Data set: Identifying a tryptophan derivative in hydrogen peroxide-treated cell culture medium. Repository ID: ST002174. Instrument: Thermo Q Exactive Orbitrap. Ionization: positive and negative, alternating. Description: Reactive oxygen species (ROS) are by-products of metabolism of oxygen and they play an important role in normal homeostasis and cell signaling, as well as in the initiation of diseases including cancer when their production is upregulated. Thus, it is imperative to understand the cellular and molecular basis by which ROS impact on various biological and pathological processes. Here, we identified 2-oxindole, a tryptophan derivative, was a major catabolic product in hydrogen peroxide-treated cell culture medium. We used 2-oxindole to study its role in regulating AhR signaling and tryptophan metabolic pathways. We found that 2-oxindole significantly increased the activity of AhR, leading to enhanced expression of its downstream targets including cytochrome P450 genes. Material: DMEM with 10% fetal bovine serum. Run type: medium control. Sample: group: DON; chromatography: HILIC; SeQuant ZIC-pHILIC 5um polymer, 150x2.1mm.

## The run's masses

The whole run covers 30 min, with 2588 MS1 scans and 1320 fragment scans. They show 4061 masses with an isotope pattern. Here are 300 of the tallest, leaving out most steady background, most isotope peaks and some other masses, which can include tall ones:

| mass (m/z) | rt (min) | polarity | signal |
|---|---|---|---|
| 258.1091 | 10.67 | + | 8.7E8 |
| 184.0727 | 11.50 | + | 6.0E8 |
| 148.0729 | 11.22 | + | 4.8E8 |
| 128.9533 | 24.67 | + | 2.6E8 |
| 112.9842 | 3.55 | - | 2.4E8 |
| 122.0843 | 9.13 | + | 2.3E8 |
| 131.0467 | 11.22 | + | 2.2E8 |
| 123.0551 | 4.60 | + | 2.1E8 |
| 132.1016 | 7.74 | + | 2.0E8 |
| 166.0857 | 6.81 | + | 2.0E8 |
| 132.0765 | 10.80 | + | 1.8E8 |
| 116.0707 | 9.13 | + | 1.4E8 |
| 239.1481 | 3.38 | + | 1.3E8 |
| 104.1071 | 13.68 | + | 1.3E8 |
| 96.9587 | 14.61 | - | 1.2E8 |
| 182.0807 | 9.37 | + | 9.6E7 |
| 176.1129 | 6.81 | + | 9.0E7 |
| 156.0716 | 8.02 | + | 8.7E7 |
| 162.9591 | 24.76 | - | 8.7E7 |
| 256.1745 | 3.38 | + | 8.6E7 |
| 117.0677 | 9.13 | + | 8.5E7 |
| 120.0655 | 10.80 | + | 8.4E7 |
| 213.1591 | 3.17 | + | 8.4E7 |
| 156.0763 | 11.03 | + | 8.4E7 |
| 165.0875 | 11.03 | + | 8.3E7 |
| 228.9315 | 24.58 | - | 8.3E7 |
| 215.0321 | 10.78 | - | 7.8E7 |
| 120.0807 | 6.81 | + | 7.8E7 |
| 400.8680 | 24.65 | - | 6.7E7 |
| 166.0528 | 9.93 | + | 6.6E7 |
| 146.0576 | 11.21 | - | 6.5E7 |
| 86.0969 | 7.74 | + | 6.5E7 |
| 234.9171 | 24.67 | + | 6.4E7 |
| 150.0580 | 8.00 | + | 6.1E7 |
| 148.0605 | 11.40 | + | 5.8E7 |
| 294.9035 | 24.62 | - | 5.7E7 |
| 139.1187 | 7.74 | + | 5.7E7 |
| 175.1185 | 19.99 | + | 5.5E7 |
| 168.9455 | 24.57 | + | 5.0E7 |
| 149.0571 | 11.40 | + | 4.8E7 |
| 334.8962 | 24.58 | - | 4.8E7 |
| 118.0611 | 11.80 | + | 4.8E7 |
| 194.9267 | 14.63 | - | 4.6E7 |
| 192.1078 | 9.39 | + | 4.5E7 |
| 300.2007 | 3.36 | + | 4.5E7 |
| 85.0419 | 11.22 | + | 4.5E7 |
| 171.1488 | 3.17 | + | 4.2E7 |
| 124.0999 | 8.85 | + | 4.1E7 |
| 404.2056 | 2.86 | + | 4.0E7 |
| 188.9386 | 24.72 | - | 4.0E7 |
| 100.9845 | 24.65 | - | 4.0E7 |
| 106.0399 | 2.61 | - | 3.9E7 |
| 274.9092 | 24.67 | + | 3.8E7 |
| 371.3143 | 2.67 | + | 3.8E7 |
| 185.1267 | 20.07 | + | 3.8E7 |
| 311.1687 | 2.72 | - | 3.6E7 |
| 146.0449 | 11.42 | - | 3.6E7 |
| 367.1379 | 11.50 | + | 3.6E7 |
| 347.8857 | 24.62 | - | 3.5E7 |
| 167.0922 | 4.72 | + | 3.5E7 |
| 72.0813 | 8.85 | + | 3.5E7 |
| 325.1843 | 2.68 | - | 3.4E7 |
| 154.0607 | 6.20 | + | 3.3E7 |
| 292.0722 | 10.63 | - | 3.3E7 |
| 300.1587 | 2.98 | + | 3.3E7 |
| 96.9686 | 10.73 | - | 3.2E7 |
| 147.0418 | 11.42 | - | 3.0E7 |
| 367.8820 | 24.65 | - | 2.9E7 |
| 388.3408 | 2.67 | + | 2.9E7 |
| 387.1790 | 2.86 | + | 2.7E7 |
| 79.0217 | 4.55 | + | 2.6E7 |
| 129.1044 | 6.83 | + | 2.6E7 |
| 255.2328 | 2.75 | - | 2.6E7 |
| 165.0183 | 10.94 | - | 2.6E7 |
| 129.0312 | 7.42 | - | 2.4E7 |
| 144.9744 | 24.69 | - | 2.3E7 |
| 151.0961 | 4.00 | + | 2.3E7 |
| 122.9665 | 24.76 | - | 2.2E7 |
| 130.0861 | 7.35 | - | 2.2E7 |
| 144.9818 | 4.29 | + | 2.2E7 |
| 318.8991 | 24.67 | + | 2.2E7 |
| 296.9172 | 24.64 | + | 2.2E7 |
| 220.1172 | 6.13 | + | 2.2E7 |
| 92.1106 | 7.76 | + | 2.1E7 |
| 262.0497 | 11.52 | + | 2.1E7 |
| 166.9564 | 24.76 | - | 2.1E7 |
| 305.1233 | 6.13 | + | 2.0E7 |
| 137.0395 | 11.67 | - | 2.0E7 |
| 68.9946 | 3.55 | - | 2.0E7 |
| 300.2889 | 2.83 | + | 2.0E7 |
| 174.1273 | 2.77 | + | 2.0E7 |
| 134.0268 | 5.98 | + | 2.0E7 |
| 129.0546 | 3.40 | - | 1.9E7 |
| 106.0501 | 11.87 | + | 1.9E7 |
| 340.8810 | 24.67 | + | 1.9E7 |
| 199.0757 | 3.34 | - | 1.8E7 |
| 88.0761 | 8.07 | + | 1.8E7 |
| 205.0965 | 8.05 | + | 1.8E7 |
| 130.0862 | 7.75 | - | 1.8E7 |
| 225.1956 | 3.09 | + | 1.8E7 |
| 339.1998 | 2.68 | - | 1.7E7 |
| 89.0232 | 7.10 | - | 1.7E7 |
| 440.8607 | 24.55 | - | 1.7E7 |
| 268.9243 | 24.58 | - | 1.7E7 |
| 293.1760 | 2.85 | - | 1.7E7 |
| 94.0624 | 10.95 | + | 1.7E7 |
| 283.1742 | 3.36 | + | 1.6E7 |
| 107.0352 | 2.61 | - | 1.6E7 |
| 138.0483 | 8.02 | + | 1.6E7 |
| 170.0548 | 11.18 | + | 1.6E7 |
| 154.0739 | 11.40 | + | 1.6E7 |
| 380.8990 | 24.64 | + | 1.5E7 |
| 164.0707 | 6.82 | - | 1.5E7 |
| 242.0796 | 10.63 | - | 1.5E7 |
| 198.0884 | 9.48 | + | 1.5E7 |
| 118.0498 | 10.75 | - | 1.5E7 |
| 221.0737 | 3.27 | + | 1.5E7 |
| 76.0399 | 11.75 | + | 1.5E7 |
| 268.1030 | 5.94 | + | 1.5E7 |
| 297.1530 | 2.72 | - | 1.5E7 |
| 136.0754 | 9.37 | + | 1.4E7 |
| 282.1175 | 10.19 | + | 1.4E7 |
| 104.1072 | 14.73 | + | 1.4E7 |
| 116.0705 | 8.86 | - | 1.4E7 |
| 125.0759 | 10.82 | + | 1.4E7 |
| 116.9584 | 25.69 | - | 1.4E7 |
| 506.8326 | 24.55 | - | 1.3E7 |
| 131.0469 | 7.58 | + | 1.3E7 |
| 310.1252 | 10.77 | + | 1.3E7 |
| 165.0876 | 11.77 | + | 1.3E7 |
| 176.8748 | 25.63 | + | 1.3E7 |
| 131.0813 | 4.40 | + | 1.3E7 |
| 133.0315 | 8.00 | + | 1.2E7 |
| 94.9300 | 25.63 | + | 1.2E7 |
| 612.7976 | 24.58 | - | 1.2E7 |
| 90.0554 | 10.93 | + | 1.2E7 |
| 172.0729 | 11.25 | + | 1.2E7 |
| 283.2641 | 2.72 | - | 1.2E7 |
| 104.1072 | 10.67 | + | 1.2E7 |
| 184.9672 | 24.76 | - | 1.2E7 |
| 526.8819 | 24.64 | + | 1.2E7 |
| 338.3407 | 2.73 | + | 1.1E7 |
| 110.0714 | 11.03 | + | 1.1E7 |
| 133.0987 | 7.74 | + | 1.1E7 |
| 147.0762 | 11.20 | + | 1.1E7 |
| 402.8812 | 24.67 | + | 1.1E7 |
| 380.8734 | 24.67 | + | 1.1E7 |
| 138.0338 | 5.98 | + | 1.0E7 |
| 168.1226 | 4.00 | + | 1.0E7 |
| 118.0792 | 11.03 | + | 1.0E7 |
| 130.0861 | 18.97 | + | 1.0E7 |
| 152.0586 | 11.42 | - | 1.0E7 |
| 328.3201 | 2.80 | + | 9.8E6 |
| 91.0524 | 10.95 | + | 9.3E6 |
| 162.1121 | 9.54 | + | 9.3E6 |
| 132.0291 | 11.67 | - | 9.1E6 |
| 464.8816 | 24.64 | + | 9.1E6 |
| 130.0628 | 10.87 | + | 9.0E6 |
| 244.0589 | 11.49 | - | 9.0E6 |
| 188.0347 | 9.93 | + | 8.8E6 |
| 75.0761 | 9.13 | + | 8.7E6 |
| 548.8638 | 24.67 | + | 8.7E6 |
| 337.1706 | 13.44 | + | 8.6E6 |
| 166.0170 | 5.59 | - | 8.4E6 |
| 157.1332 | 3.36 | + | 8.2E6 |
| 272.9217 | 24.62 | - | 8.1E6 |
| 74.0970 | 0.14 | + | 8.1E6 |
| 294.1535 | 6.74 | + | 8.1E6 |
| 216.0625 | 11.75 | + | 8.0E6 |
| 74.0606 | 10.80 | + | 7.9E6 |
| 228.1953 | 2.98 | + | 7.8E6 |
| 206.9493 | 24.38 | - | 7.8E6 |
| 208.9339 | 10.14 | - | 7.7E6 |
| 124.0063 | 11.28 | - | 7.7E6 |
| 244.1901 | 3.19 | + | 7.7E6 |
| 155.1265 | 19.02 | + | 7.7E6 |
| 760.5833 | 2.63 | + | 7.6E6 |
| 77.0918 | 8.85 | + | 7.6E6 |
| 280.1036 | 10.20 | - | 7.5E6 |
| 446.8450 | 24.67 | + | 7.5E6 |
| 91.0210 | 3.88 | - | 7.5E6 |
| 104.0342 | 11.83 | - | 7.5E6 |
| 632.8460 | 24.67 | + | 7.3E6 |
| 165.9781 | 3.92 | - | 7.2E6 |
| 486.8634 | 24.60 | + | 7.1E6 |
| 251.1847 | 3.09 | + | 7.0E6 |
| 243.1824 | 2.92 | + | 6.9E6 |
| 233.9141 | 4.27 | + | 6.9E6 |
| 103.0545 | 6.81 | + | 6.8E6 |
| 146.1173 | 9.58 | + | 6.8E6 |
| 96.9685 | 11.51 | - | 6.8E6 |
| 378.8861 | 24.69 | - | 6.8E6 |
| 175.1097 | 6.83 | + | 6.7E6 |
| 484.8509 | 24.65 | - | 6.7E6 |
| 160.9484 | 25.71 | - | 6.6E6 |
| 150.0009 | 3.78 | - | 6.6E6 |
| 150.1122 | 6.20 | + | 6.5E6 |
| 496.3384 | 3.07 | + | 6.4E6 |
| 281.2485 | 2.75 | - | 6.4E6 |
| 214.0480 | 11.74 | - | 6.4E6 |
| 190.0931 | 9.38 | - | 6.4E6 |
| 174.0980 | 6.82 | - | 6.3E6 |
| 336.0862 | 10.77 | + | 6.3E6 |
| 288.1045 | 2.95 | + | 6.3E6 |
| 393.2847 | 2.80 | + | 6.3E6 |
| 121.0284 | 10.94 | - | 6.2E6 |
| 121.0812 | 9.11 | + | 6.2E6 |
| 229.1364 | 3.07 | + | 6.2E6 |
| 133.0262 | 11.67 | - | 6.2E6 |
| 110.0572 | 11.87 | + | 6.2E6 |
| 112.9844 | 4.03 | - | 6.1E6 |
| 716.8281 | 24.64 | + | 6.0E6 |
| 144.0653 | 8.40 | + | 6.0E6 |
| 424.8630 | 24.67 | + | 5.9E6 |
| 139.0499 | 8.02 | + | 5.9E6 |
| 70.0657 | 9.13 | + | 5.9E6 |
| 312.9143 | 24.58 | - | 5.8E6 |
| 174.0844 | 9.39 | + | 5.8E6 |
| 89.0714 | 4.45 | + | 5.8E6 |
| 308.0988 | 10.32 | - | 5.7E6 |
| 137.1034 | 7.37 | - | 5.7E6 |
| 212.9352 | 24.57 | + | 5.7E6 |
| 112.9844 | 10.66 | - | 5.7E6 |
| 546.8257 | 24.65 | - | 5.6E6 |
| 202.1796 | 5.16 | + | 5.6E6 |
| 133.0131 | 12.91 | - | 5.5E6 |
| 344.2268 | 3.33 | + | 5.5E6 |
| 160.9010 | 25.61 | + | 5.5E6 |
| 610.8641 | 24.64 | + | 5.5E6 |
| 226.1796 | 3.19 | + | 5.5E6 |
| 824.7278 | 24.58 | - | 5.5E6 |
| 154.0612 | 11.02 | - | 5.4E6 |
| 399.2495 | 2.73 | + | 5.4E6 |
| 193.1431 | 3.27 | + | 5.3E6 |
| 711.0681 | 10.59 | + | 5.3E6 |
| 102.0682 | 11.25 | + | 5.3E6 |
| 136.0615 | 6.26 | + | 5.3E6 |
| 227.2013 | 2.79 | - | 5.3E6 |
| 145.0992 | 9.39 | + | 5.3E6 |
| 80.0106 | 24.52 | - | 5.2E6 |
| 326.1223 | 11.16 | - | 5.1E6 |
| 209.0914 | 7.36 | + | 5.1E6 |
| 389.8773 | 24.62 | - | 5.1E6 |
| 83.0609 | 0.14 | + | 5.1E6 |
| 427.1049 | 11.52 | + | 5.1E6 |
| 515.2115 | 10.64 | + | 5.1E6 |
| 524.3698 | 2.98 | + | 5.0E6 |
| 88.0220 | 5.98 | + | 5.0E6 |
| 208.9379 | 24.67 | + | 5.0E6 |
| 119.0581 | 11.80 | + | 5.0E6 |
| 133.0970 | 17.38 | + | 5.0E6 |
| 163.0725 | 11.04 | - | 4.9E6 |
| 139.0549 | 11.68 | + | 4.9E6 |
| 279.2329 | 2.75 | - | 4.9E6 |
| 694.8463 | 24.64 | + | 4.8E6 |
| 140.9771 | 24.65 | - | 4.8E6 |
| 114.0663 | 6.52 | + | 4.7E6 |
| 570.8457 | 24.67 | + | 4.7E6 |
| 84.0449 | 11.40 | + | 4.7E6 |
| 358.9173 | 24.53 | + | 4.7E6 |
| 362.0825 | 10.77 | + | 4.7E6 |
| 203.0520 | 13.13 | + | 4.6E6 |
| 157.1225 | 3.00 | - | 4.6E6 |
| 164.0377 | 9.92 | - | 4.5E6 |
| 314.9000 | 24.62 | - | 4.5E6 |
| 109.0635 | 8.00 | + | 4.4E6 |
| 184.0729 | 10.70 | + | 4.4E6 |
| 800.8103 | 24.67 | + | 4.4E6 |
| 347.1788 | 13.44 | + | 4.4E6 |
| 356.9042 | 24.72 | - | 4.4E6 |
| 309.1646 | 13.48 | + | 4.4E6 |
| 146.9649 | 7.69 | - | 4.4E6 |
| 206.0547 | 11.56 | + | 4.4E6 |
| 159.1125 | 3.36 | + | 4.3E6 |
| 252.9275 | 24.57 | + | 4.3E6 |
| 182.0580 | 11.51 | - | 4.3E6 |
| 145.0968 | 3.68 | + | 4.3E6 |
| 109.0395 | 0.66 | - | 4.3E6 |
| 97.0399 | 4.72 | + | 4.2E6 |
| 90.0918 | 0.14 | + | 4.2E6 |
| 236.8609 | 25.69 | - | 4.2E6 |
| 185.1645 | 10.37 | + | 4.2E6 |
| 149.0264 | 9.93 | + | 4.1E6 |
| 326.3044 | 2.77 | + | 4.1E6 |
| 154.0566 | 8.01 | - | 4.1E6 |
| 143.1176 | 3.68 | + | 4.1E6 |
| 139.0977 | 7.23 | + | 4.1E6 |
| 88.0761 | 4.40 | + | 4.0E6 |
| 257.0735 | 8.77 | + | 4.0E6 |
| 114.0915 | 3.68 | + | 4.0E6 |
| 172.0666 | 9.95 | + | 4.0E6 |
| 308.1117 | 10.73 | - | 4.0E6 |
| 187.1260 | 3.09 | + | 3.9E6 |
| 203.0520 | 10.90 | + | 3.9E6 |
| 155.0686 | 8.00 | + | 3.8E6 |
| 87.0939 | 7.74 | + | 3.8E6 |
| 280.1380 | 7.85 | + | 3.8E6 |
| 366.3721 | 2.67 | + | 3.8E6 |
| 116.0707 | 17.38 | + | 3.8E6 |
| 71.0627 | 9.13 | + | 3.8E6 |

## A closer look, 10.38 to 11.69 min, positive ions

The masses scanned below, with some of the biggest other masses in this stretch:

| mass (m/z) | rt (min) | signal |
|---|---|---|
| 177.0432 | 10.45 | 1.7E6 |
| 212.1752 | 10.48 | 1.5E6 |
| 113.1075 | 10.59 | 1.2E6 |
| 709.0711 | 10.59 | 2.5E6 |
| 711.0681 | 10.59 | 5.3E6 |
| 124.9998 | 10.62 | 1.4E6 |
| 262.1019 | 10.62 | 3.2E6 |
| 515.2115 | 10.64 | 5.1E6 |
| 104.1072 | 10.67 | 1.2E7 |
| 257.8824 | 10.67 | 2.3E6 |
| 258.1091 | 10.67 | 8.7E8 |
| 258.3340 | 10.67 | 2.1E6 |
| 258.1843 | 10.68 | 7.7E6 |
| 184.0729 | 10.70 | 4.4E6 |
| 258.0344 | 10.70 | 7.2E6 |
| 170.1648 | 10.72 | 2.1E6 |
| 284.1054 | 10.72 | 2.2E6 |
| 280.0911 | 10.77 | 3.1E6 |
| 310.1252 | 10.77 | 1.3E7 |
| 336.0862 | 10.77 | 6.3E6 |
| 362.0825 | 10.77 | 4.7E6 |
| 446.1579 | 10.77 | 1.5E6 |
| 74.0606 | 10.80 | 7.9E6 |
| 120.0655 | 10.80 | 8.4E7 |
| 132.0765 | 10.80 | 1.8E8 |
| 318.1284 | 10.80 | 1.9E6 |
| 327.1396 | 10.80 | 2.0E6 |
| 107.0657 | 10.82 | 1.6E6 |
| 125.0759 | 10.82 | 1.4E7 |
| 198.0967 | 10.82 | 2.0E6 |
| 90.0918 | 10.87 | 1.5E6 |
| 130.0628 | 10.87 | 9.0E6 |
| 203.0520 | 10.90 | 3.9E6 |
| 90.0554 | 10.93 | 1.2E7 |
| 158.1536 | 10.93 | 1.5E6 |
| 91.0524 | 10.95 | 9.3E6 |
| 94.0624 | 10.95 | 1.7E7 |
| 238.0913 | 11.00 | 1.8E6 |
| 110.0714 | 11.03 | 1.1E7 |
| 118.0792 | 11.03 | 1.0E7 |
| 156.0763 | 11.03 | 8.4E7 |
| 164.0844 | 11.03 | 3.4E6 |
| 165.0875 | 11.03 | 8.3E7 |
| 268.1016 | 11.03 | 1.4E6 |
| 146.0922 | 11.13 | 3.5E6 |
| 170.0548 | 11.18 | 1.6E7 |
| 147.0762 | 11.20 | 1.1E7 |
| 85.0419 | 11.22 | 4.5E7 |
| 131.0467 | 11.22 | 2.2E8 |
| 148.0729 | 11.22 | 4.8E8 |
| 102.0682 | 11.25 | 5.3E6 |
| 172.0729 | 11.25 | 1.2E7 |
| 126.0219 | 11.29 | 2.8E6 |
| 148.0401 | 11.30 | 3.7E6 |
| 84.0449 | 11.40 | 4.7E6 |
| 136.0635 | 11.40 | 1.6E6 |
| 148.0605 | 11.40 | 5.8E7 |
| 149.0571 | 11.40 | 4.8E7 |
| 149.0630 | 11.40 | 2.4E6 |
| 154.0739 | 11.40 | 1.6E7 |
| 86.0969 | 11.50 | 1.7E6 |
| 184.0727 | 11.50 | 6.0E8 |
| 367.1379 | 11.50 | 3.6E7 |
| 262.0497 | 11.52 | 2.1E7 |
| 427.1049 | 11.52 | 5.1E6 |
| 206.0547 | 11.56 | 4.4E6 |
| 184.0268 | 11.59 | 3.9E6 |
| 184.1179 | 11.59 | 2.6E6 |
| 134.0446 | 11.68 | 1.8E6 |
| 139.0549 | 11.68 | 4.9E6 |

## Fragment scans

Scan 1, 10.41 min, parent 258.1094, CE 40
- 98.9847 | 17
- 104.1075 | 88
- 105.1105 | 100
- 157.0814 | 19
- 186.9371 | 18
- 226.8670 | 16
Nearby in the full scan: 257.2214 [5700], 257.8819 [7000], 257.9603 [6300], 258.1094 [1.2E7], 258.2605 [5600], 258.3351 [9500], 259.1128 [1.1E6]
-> Ion formula probably C8H21NO6P+. Much of the strong signal is not assigned to this ion.

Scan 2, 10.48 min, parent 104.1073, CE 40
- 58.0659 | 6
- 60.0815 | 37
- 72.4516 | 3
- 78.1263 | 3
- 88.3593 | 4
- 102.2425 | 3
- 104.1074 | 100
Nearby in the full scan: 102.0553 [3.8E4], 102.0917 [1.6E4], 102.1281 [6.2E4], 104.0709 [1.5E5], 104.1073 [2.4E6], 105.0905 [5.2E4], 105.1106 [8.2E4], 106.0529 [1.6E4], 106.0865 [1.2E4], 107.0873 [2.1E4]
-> Comes out with scan 1, which has this ion among its fragments, so it may be a piece formed before the scan. Going by this scan only: Ion formula probably C5H14NO+. (p = 0.70).
Peak assignments: 104.1074 precursor; 60.0815 C3H10N+ loss of C2H4O; 58.0659 C3H8N+ loss of C2H6O

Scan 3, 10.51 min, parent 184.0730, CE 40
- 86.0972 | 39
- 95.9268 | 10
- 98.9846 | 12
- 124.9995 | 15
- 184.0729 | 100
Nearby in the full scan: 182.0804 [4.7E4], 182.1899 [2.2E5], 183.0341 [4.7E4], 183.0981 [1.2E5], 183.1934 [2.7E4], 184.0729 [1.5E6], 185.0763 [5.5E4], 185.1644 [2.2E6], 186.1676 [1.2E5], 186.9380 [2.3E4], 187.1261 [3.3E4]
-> The ion is C5H15NO4P+. (p = 0.99).
Peak assignments: 184.0729 precursor; 124.9995 C2H6O4P+ loss of C3H9N; 98.9846 H4O4P+ loss of C5H11N; 86.0972 C5H12N+ loss of H3PO4

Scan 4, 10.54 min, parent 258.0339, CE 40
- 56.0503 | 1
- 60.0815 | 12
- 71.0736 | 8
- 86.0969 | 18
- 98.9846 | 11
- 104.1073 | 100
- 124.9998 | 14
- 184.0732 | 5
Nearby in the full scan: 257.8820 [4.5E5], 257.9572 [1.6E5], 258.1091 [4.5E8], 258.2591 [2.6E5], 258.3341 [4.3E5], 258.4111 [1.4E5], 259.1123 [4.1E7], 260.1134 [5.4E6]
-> Formula: undetermined. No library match. The spectrum may be mixed.

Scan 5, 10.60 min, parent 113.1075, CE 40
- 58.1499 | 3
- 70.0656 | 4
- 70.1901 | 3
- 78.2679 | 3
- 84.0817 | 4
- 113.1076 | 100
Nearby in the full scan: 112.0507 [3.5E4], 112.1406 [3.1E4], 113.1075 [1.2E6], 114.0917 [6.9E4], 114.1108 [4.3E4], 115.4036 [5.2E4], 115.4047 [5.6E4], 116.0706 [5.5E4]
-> C6H13N2+; most likely C6H12N2 as [M+H]+. No structure assigned.

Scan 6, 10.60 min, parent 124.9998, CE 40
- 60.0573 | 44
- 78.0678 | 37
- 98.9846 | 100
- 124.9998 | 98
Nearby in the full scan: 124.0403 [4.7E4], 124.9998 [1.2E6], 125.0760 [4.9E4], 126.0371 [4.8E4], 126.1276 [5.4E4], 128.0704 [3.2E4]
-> Comes out with scan 3, whose fragments include this mass, so it may be a piece formed before the scan. From this scan alone: The ion is C2H6O4P+. May be an in-source fragment. (p = 0.97).
Peak assignments: 124.9998 precursor; 98.9846 H4O4P+ loss of C2H2

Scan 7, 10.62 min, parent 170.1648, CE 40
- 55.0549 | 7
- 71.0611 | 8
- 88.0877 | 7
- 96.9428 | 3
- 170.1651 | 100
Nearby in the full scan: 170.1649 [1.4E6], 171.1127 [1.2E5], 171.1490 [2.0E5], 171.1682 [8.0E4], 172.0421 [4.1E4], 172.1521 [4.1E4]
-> C9H20N3+; most likely C9H19N3 as [M+H]+. No structure assigned. (p = 0.89).
Peak assignments: 170.1651 precursor; 88.0877 C3H10N3+ loss of C6H10; 71.0611 C3H7N2+ loss of C6H13N; 55.0549 C4H7+
Structure candidates for C9H19N3 [M+H]+, most likely first: (2-pentyl-3,4-dihydro-2H-pyrrol-5-yl)hydrazine, CCCCCC1CCC(NN)=N1 (0.12); something else (0.88)

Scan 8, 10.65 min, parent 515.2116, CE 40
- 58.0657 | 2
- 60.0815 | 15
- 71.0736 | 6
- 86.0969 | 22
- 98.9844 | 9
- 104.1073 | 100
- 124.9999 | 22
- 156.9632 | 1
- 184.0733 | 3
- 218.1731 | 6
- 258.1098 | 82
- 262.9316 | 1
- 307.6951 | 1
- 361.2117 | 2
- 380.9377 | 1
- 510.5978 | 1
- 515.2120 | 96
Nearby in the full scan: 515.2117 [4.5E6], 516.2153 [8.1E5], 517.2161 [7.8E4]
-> The ion is C16H41N2O12P2+. (p = 0.96). Likely class: Glycerophospholipids.
Peak assignments: 515.2120 precursor; 258.1098 C12H18O6+•; 124.9999 C2H6O4P+; 104.1073 C5H14NO+; 98.9844 H4O4P+; 86.0969 C5H12N+; 60.0815 C3H10N+

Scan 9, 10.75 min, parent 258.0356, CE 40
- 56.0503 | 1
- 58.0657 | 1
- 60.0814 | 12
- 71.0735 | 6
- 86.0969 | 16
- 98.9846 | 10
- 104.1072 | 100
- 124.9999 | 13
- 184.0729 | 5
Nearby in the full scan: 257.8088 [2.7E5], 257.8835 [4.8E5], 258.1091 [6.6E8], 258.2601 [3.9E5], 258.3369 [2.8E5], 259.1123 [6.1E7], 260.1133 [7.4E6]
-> Formula: undetermined. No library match. The spectrum may be mixed.

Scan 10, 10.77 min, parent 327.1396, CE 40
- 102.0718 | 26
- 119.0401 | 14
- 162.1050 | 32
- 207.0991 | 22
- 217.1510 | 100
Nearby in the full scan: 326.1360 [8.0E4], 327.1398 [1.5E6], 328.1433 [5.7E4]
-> Candidate ion formulas, none certain: C12H27N2O4S2+, score 0.23. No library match.

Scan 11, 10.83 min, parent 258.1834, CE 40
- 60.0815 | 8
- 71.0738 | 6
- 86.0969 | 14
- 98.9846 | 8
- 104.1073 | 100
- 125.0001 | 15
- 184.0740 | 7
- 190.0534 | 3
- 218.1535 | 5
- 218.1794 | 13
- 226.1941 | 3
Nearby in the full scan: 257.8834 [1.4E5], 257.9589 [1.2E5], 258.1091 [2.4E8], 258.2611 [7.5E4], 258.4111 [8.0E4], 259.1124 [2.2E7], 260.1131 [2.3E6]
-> Formula: undetermined. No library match. The spectrum may be mixed.

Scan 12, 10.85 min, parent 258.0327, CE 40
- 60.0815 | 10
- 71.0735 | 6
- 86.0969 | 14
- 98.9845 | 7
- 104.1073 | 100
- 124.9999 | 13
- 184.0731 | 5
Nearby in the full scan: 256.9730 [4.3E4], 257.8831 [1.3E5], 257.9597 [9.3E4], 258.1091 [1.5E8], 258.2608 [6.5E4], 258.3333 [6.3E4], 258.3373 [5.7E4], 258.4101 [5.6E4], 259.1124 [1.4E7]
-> Formula: undetermined. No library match. The spectrum may be mixed.

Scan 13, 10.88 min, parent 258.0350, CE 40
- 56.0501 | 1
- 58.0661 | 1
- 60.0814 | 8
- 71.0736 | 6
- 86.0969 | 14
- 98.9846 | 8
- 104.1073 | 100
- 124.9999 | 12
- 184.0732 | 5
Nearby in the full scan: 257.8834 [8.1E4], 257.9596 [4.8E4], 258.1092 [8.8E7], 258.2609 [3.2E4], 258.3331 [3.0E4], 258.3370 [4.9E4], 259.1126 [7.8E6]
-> Formula: undetermined. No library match. The spectrum may be mixed.

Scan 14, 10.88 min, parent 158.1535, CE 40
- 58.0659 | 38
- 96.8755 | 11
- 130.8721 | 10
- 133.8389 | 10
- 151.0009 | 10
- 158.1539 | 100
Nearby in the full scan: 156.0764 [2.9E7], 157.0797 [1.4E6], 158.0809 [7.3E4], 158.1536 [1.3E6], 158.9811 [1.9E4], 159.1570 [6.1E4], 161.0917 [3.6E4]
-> Ion formula probably C9H20NO+.

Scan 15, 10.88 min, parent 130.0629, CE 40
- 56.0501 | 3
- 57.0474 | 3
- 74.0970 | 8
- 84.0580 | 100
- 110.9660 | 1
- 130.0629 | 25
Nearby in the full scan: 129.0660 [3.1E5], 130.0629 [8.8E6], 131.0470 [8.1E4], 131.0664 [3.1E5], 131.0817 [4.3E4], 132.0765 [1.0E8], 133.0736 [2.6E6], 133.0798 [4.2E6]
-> Neutral losses: CH2O2 to 84.0580. Formula: undetermined. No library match.

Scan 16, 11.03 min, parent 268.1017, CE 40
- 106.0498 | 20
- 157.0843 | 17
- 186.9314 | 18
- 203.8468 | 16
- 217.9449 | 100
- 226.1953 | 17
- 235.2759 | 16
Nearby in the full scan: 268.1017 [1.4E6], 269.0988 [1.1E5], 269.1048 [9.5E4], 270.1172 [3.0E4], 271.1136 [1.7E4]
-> Neutral losses: C6H10O5 to 106.0498. Formula: undetermined. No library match.

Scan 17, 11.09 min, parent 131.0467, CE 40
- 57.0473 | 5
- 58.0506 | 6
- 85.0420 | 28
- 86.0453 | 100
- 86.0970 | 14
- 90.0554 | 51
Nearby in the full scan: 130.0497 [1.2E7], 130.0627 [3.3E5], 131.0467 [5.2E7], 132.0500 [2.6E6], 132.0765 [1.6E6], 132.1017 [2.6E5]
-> Neutral losses: CH2O2 to 85.0420. Formula: undetermined. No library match.

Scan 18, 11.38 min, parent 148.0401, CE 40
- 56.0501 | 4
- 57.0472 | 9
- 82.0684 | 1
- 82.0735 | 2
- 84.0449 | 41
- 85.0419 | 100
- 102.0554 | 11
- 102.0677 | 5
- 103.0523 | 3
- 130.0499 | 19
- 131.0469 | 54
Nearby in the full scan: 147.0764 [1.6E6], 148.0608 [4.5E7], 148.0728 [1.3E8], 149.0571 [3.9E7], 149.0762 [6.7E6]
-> Formula: undetermined. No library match. The spectrum may be mixed.

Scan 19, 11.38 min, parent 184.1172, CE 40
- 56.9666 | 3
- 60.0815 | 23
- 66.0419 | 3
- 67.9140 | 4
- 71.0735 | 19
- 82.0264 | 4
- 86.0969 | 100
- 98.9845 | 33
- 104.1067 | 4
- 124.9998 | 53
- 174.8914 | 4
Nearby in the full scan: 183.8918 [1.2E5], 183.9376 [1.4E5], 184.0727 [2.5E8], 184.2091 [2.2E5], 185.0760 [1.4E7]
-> Formula: undetermined. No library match. The spectrum may be mixed.

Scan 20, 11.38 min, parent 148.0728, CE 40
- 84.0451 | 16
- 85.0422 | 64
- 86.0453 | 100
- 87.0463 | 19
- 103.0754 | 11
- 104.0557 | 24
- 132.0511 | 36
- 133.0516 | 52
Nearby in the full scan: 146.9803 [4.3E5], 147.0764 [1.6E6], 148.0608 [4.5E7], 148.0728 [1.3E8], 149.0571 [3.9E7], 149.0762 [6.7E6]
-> Formula: undetermined. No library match.

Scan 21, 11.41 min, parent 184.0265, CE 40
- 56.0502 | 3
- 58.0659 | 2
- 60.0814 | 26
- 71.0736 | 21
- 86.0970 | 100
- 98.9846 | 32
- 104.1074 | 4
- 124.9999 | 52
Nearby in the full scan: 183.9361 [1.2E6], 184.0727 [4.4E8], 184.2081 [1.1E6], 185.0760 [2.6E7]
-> Formula: undetermined. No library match. The spectrum may be mixed.

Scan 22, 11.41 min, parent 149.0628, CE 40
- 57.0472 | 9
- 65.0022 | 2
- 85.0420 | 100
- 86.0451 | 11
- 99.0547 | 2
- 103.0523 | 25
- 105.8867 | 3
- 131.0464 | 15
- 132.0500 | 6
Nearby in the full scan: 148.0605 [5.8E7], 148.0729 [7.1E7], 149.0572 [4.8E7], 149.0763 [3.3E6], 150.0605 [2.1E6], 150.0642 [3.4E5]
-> Ion formula probably C5H10NO4+. What was isolated is the M+1 isotope of that ion. The spectrum may be mixed.

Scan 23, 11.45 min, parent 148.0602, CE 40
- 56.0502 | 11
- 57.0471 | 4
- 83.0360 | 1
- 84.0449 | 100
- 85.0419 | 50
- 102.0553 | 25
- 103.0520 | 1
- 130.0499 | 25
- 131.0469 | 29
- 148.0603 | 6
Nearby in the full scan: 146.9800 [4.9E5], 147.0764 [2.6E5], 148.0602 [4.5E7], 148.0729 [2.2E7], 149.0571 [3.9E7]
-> [M+H]+ of C5H9NO4, probably glutamic acid, NC(CCC(=O)O)C(=O)O. (p = 0.89). Likely class: Carboxylic acids and derivatives.
Peak assignments: 148.0603 precursor; 130.0499 C5H8NO3+ loss of H2O; 102.0553 C4H8NO2+ loss of CH2O2; 84.0449 C4H6NO+ loss of CH2O2 + H2O; 56.0502 C3H6N+ loss of C2H4O4
Structure candidates for C5H9NO4 [M+H]+, most likely first: glutamic acid, NC(CCC(=O)O)C(=O)O (0.89); something else (0.11)

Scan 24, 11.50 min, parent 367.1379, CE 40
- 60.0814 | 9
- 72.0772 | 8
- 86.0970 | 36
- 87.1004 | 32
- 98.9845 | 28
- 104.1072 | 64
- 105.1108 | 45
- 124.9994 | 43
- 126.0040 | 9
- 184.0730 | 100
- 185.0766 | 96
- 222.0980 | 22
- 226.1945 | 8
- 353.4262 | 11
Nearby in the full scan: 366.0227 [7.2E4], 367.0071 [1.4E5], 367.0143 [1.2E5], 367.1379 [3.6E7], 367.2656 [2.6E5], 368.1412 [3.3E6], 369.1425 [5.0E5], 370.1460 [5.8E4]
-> Ion formula probably C10H29N2O8P2+. (p = 0.58).
Peak assignments: 184.0730 C5H15NO4P+; 104.1072 C5H14NO+; 98.9845 H4O4P+; 86.0970 C5H12N+; 60.0814 C3H10N+

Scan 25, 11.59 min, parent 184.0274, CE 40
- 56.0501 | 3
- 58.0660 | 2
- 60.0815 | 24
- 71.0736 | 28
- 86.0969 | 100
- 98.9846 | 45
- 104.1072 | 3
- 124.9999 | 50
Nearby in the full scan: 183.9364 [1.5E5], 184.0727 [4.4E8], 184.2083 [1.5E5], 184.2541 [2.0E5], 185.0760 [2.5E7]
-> Formula: undetermined. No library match. The spectrum may be mixed.

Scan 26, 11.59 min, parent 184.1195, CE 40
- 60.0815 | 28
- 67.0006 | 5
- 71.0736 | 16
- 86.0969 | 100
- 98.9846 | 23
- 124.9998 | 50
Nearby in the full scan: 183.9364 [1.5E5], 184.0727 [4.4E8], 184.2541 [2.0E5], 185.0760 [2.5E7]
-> Formula: undetermined. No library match. The spectrum may be mixed.

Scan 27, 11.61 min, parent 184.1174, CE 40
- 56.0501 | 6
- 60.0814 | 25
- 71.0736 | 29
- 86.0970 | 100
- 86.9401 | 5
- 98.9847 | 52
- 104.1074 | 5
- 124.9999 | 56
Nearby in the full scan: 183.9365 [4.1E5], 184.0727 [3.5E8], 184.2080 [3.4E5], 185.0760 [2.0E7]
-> Formula: undetermined. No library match. The spectrum may be mixed.

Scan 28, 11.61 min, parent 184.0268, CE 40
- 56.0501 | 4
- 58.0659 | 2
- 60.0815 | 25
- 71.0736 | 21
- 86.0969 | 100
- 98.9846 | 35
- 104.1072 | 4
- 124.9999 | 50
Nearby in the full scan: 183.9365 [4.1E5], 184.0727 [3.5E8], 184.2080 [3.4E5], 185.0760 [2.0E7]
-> Formula: undetermined. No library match. The spectrum may be mixed.

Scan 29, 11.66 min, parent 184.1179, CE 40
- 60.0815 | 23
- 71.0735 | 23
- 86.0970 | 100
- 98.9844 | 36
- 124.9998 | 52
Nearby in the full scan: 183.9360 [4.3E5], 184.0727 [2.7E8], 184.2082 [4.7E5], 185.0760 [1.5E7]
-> Formula: undetermined. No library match. The spectrum may be mixed.

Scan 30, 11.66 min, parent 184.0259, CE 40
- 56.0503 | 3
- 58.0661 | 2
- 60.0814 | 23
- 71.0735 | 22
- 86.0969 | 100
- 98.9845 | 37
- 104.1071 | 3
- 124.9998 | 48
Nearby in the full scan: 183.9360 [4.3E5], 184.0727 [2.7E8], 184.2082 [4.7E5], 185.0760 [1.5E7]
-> Formula: undetermined. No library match. The spectrum may be mixed.

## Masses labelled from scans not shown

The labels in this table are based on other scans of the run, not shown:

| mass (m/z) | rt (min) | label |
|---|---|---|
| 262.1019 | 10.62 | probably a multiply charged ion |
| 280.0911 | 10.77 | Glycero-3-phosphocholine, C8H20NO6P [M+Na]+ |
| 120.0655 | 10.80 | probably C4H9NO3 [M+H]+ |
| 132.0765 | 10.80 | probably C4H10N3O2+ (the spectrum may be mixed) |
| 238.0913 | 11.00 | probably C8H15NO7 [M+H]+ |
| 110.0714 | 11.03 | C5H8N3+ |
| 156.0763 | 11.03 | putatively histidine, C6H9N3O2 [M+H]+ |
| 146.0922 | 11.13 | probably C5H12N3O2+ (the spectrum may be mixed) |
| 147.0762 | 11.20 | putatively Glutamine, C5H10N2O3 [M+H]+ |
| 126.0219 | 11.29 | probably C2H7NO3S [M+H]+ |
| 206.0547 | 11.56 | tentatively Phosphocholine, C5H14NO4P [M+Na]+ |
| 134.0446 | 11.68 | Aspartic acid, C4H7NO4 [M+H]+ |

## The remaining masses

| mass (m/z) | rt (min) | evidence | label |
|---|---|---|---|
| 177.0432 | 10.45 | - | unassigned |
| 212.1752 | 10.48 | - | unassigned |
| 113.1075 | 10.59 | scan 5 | probably C6H12N2 [M+H]+ |
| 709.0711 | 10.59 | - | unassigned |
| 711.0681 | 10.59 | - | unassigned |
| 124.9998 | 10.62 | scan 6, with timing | C2H6O4P+, probably an in-source fragment of the molecule that gives 515.2115 (C16H41N2O12P2+) |
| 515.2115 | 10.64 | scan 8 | C16H41N2O12P2+ |
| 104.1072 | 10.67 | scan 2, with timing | C5H14NO+, probably an in-source fragment of the molecule that gives 258.1091 (tentatively C8H21NO6P+) |
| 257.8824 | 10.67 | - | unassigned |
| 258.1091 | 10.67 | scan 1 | tentatively C8H21NO6P+ (the spectrum may be mixed) |
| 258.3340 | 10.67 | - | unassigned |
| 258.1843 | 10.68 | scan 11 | unassigned |
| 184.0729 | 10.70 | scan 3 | C5H15NO4P+ |
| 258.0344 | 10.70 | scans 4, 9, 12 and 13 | unassigned |
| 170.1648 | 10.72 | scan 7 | probably C9H19N3 [M+H]+ |
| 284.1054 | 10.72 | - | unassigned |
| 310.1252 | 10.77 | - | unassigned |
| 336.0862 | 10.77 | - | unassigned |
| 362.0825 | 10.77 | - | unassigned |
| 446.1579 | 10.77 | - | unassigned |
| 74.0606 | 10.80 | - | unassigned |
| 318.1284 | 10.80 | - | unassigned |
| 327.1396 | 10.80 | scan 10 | unassigned |
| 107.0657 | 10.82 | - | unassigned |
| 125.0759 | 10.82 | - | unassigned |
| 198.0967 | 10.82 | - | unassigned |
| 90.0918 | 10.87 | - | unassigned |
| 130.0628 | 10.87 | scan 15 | unassigned |
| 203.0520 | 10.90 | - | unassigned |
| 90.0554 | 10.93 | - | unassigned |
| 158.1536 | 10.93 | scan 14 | tentatively C9H20NO+ |
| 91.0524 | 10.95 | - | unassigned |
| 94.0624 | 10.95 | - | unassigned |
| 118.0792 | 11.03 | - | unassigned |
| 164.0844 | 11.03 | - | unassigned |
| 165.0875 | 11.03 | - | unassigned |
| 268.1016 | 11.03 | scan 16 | unassigned |
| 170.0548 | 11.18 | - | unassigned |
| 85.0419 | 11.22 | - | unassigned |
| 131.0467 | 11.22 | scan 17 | unassigned |
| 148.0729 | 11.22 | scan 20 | unassigned |
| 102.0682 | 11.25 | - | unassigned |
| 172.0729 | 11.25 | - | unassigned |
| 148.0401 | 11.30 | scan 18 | unassigned |
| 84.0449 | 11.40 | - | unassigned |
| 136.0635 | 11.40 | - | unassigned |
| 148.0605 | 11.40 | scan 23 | likely glutamic acid, C5H9NO4 [M+H]+ |
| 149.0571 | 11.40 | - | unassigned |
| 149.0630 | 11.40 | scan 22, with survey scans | probably an isotope peak of 148.0605 |
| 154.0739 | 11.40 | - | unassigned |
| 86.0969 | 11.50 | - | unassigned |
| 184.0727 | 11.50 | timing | probably [M+H]+ of the molecule that gives 206.0547 (tentatively Phosphocholine) |
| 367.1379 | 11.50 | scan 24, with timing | probably [2M+H]+ of the molecule that gives 206.0547 (tentatively Phosphocholine) |
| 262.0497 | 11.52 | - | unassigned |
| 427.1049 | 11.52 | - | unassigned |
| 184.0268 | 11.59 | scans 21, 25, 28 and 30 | unassigned |
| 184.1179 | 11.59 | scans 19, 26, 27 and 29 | unassigned |
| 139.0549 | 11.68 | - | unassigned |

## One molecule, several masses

- At 11.56 min, 3 masses probably come from one molecule, tentatively Phosphocholine (C5H14NO4P): 206.0547 [M+Na]+, 184.0727 [M+H]+ and 367.1379 [2M+H]+.